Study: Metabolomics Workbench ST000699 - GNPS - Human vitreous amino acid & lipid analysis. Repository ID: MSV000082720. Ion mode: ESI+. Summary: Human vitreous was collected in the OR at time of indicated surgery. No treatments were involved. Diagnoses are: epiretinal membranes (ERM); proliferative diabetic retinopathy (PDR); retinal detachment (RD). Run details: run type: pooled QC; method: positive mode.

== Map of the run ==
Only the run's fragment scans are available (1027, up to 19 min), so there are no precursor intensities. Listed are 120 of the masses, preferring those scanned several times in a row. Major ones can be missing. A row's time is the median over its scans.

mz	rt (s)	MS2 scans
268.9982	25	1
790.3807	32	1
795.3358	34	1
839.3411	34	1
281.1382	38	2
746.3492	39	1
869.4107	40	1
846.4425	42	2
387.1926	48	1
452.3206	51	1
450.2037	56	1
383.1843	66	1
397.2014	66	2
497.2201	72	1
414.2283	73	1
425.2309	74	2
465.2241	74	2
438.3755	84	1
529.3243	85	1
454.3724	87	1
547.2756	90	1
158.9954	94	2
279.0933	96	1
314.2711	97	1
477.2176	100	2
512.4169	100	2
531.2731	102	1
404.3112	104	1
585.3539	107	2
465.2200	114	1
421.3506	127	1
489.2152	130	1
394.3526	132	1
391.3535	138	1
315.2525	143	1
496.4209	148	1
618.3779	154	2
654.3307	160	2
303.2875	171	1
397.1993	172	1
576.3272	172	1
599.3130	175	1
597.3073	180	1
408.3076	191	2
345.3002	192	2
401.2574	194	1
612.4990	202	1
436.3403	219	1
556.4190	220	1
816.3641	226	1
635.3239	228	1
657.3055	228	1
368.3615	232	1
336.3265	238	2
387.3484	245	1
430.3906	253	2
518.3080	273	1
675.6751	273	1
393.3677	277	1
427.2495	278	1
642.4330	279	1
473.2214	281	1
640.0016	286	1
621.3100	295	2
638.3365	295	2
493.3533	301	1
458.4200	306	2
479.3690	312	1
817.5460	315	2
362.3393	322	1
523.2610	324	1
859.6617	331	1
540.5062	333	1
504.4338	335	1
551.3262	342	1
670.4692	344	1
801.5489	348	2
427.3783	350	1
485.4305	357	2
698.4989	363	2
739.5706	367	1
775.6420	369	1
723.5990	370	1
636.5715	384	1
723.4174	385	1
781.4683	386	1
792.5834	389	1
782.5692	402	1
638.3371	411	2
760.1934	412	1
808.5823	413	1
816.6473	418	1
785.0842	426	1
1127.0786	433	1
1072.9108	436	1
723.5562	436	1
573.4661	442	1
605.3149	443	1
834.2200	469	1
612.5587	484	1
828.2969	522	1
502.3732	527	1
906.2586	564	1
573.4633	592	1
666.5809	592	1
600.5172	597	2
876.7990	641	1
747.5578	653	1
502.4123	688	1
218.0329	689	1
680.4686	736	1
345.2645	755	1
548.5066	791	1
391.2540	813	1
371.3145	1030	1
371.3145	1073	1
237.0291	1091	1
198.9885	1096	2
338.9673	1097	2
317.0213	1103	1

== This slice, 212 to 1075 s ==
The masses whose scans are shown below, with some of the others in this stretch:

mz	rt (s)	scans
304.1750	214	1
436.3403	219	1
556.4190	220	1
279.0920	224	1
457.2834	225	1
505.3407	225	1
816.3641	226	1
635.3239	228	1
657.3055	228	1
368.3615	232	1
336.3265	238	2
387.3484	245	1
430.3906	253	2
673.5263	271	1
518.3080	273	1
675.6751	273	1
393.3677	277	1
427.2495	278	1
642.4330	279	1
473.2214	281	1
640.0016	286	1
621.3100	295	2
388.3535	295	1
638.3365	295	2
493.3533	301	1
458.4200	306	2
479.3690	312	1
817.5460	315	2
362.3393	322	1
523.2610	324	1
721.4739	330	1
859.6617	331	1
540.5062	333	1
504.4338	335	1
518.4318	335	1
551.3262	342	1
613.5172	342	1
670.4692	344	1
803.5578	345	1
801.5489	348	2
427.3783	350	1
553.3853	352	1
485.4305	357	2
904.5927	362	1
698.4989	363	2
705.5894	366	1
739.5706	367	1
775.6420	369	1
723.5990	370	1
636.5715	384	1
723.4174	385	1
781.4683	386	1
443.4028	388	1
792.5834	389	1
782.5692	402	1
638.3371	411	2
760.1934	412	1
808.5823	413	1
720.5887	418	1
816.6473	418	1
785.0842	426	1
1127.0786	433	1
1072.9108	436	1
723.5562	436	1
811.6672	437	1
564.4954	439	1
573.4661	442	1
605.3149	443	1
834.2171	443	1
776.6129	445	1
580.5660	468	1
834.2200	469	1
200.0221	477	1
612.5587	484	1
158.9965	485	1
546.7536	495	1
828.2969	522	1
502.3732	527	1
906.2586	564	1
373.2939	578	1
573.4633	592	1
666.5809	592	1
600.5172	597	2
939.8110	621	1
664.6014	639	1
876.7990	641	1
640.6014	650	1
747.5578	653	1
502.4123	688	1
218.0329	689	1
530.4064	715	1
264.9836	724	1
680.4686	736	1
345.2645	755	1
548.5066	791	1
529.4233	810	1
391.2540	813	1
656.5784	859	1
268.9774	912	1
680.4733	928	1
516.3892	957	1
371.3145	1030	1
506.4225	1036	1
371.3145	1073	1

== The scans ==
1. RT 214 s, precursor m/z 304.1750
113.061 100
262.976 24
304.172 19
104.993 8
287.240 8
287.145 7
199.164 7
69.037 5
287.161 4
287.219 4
Small ions: 113.061 C6H9O2+. Formula candidates: C14H26NO6+, score 0.37. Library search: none.

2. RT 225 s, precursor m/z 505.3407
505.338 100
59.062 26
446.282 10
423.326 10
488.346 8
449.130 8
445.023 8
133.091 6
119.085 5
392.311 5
Small ions: 119.085 C9H11+. Formula: undetermined. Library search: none.

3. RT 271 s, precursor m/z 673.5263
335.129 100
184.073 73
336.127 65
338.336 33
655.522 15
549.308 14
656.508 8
Level 3: SM 32:2;O2 | C37H73N2O6P | [M+H]+.
Annotated peaks:
  m/z 184.073 C5H15NO4P+

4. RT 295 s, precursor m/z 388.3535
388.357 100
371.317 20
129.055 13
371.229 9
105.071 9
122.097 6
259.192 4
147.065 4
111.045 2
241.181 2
Small ions: 129.055 C6H9O3+, 122.097 C8H12N+. Formula: undetermined. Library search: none.

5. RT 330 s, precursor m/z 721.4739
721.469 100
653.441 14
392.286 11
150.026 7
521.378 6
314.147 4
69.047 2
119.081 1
Small ions: 119.081 C4H11N2O2+. Formula candidates: C36H70N2O10P+, score 0.09. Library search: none.

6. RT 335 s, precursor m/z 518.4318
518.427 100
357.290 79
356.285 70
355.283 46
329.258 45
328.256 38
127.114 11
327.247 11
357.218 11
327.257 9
Tentative composition C29H58NO6+. What was isolated is the M+2 isotope of that ion.

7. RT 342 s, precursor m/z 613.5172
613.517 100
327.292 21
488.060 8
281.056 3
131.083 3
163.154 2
Tentative composition C35H69N2O6+. This ion alone may not settle the call. Confidence 0.55.
Annotated peaks:
  m/z 327.292 C23H37N+•
  m/z 613.517 precursor

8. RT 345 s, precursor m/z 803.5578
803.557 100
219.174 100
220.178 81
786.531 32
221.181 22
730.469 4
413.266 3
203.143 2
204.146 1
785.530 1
Tentatively Irganox 3114, CC(C)(C)c1cc(Cn2c(=O)n(Cc3cc(C(C)(C)C)c(O)c(C(C)(C)C)c3)c(=O)n(Cc3cc(C(C)(C)C)c(O)c(C(C)(C)C)c3)c2=O)cc(C(C)(C)C)c1O (C48H69N3O6, [M+NH4]+). Confidence 0.58. Class: Benzene and substituted derivatives. What was isolated is the M+2 isotope of that ion.

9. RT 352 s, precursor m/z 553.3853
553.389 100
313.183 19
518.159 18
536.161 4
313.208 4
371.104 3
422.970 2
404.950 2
Tentative composition C33H54NaO5+.

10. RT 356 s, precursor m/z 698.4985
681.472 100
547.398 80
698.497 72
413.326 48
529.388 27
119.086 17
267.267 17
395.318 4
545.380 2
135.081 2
Tentative composition C42H68NO7+. Confidence 0.64.
Annotated peaks:
  m/z 119.086 C9H11+
  m/z 267.267 C18H35O+
  m/z 395.318 C24H43O4+
  m/z 413.326 C24H45O5+
  m/z 529.388 C33H53O5+
  m/z 547.398 C33H55O6+
  m/z 681.472 C42H65O7+ loss of NH3
  m/z 698.497 precursor

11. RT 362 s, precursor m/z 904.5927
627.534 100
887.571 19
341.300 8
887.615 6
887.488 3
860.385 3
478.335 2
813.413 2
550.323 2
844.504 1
Level 3: PI 38:4 | C47H83O13P | [M+NH4]+.
Annotated peaks:
  m/z 627.534 C41H71O4+

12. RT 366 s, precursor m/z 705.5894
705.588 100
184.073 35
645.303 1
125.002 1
Likely formula C39H81N2O6P ([M+H]+, ion C39H82N2O6P+). Confidence 0.88.
Annotated peaks:
  m/z 184.073 C5H15NO4P+
  m/z 705.588 precursor

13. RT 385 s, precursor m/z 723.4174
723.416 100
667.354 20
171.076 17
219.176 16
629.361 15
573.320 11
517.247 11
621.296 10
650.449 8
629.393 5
Precursor loses C4H8 to 667.354. Small ions: 171.076 C7H11N2O3+. Formula: undetermined. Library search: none.

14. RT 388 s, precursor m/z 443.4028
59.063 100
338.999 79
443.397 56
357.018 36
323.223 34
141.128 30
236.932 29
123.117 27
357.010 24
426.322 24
Small ions: 141.128 C9H17O+, 123.117 C9H15+. Formula: undetermined. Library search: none.

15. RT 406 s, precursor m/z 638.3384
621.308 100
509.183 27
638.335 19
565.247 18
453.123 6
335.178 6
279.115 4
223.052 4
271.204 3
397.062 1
Tentative composition C33H54NO7P2+. Confidence 0.59.
Annotated peaks:
  m/z 279.115 C15H20O3P+
  m/z 453.123 C21H27O7P2+
  m/z 565.247 C29H43O7P2+ loss of C4H11N
  m/z 621.308 C33H51O7P2+ loss of NH3
  m/z 638.335 precursor
Candidates for C33H50O7P2 [M+NH4]+, with the chance of each:
  CC(C)(C)c1ccc(OP2OCC3(CO2)COP(=O)(Oc2ccc(C(C)(C)C)cc2C(C)(C)C)OC3)c(C(C)(C)C)c1: 0.22
  something else: 0.78

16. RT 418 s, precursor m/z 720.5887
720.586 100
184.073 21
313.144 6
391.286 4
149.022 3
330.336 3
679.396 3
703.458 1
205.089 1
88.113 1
Lipid: PC O-32:0 (C40H82NO7P, [M+H]+).
Annotated peaks:
  m/z 88.113 C5H14N+
  m/z 184.073 C5H15NO4P+
  m/z 330.336 C20H44NO2+
  m/z 391.286 C24H39O4+
  m/z 720.586 precursor

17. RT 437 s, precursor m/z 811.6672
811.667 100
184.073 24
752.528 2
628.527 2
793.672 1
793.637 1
sphingomyelin; SM 42:3;O2; C47H91N2O6P; [M+H]+. Only the total of carbons and double bonds is known.
Annotated peaks:
  m/z 184.073 C5H15NO4P+
  m/z 811.667 precursor

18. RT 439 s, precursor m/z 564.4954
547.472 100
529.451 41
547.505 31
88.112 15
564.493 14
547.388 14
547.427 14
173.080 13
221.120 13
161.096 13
Precursor loses NH3 to 547.472. Small ions: 88.112 C5H14N+. Formula: undetermined. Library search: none.

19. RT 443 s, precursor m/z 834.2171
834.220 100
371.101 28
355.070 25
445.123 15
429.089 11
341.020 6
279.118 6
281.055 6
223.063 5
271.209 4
Reads as siloxane background ion. Confidence 0.95.

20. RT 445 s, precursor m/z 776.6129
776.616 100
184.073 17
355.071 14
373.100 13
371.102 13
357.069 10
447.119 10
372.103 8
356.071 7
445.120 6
phosphatidylcholine; PC 35:0; C43H86NO8P; [M+H]+.
Annotated peaks:
  m/z 184.073 C5H15NO4P+
  m/z 776.616 precursor

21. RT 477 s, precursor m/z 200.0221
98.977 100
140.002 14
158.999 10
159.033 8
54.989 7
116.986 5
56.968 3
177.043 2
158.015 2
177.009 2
Reads as calcium adduct ion (CaC6H10NO4+). Confidence 0.80.

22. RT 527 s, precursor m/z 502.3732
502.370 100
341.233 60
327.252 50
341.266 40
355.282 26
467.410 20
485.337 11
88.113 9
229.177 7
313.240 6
Small ions: 88.113 C5H14N+. Formula: undetermined. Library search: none.

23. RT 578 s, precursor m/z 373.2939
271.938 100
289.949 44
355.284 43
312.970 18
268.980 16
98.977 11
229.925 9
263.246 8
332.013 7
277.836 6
Tentative composition C21H41O5+. Much of the strong signal is not assigned to this ion.

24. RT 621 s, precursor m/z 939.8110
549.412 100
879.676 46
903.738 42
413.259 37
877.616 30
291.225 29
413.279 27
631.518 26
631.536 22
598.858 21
Ion formula C59H107N2O6+; adduct and structure open. This ion alone may not settle the call.

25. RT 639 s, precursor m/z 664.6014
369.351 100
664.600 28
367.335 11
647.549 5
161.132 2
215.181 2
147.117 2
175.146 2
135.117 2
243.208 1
Lipid: CE 18:3 (C45H74O2, [M+NH4]+).
Annotated peaks:
  m/z 367.335 C27H43+
  m/z 369.351 C27H45+
  m/z 664.600 precursor

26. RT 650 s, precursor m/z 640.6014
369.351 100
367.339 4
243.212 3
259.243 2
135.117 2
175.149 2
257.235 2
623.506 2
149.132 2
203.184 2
CE 16:1, C43H74O2, [M+NH4]+; cholesteryl ester by its class-specific fragments.
Annotated peaks:
  m/z 369.351 C27H45+

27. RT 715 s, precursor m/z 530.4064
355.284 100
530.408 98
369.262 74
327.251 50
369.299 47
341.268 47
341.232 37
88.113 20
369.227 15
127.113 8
Small ions: 88.113 C5H14N+. Formula: undetermined. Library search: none.

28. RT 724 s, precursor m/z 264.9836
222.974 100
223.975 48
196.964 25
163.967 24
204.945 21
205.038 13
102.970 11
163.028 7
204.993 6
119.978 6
Reads as inorganic or metal-containing ion. Confidence 0.80.

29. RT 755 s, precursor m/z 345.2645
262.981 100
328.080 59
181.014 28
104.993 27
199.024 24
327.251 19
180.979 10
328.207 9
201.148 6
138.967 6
Tentative composition C19H37O5+. Much of the strong signal is not assigned to this ion.

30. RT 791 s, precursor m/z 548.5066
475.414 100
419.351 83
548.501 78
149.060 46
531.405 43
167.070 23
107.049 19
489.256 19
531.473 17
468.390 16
[M+NH4]+ of C35H62O3; probably Irganox 1076, CCCCCCCCCCCCCCCCCCOC(=O)CCc1cc(C(C)(C)C)c(O)c(C(C)(C)C)c1 or a near isomer. Confidence 0.87. Class: Fatty Acyls.
Annotated peaks:
  m/z 107.049 C7H7O+
  m/z 149.060 C9H9O2+
  m/z 167.070 C9H11O3+
  m/z 419.351 C27H47O3+
  m/z 475.414 C31H55O3+ loss of C4H11N
  m/z 548.501 precursor
Candidates for C35H62O3 [M+NH4]+, with the chance of each:
  Irganox 1076, CCCCCCCCCCCCCCCCCCOC(=O)CCc1cc(C(C)(C)C)c(O)c(C(C)(C)C)c1: 0.39
  something else: 0.61

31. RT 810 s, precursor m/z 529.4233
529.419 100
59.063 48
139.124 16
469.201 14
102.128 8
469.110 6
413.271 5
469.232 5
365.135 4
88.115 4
Small ions: 139.124 C8H15N2+, 102.128 C6H16N+. Formula: undetermined. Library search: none.

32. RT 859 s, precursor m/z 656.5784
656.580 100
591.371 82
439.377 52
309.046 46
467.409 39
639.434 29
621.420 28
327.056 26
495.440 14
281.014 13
The ion is best explained as C39H78NO6+.
Annotated peaks:
  m/z 439.377 C27H51O4+
  m/z 467.409 C29H55O4+
  m/z 495.440 C31H59O4+
  m/z 656.580 precursor

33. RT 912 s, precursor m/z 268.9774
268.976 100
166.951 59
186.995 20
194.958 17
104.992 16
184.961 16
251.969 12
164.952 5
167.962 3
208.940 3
Reads as inorganic or metal-containing ion. Confidence 0.80.

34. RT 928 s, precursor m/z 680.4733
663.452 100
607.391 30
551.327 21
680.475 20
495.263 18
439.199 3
Formula candidates: C35H70NO9S+, score 0.26. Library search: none.

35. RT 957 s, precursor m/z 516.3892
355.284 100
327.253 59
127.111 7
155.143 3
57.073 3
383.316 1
Formula candidates: C28H54NO7+, score 0.84. Assuming C28H54NO7+: fragments: 355.284 C21H39O4+, 327.253 C19H35O4+, 127.111 C8H15O+. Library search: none.

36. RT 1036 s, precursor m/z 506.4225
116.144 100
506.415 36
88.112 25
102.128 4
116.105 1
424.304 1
Small ions: 116.144 C7H18N+, 88.112 C5H14N+. Formula candidates: C28H60NO4S+, score 0.36. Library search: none.

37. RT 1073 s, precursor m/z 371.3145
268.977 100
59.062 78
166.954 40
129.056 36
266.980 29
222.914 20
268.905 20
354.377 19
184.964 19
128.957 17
Formula: undetermined. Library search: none.

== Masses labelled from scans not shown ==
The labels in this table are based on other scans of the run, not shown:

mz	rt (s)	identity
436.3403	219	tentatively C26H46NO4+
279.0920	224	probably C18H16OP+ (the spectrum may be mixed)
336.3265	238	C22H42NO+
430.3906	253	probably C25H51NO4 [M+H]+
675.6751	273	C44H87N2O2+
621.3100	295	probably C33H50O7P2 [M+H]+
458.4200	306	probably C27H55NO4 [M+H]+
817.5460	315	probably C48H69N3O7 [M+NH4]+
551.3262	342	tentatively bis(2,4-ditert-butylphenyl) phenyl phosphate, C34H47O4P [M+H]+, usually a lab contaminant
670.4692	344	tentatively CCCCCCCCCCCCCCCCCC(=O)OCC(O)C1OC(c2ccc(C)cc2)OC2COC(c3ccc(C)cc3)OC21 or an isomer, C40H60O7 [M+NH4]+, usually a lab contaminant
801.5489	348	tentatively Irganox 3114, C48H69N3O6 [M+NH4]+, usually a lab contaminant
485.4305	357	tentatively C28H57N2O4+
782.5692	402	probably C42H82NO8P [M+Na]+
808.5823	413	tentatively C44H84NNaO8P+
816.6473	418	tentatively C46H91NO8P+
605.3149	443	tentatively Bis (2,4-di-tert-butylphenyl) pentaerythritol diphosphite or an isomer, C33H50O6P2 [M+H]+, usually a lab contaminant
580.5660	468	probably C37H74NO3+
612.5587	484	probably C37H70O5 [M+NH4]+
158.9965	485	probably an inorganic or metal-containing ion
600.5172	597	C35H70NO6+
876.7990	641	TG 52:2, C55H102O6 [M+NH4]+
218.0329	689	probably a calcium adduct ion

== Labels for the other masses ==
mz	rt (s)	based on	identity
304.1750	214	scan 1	unassigned
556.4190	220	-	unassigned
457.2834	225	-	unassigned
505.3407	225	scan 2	unassigned
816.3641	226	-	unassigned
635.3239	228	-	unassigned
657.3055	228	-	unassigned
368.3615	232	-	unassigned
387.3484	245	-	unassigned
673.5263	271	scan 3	SM 32:2;O2, C37H73N2O6P [M+H]+
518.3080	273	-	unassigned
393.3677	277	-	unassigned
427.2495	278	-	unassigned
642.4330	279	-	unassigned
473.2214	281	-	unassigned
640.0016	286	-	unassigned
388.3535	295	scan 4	unassigned
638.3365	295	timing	probably [M+NH4]+ of the molecule that gives 621.3100 (C33H50O7P2)
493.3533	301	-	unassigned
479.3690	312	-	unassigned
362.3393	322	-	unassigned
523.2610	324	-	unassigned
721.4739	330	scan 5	unassigned
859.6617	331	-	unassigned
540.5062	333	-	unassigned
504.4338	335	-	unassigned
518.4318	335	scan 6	perhaps an isotope peak of C29H58NO6+
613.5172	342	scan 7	tentatively C35H69N2O6+
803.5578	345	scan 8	perhaps an isotope peak of C48H73N4O6+
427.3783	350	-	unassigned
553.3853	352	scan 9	tentatively C33H54NaO5+
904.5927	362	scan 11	PI 38:4, C47H83O13P [M+NH4]+
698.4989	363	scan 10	tentatively C42H68NO7+
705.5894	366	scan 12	probably C39H81N2O6P [M+H]+
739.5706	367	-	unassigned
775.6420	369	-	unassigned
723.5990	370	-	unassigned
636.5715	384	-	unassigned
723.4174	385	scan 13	unassigned
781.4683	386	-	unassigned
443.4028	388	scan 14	unassigned
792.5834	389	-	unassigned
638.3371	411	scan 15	tentatively C33H54NO7P2+
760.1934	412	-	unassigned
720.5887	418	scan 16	PC O-32:0, C40H82NO7P [M+H]+
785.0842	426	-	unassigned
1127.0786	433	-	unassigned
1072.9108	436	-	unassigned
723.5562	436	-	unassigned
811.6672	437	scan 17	SM 42:3;O2, C47H91N2O6P [M+H]+
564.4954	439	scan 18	unassigned
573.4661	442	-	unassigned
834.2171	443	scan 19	probably a siloxane background ion
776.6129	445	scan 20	PC 35:0, C43H86NO8P [M+H]+
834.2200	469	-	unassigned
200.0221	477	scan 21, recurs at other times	probably a calcium adduct ion (perhaps background, or a peak's tail)
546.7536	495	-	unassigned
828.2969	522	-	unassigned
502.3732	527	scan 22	unassigned
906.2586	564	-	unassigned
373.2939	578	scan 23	tentatively C21H41O5+ (the spectrum may be mixed)
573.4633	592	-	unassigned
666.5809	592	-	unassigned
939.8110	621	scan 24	probably C59H107N2O6+
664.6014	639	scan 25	CE 18:3, C45H74O2 [M+NH4]+
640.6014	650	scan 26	CE 16:1, C43H74O2 [M+NH4]+
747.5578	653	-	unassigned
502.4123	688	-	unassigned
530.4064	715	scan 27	unassigned
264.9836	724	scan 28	probably an inorganic or metal-containing ion
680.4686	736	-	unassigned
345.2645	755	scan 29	tentatively C19H37O5+ (the spectrum may be mixed)
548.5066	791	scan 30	likely Irganox 1076 or an isomer, C35H62O3 [M+NH4]+, usually a lab contaminant
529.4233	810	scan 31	unassigned
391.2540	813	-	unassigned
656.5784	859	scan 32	C39H78NO6+
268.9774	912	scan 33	probably an inorganic or metal-containing ion
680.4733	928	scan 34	unassigned
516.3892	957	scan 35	unassigned
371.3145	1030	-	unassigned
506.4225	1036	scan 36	unassigned
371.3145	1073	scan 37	unassigned

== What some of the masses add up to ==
- At 295 s, 2 masses probably come from one molecule, C33H50O7P2: 621.3100 [M+H]+ and 638.3365 [M+NH4]+.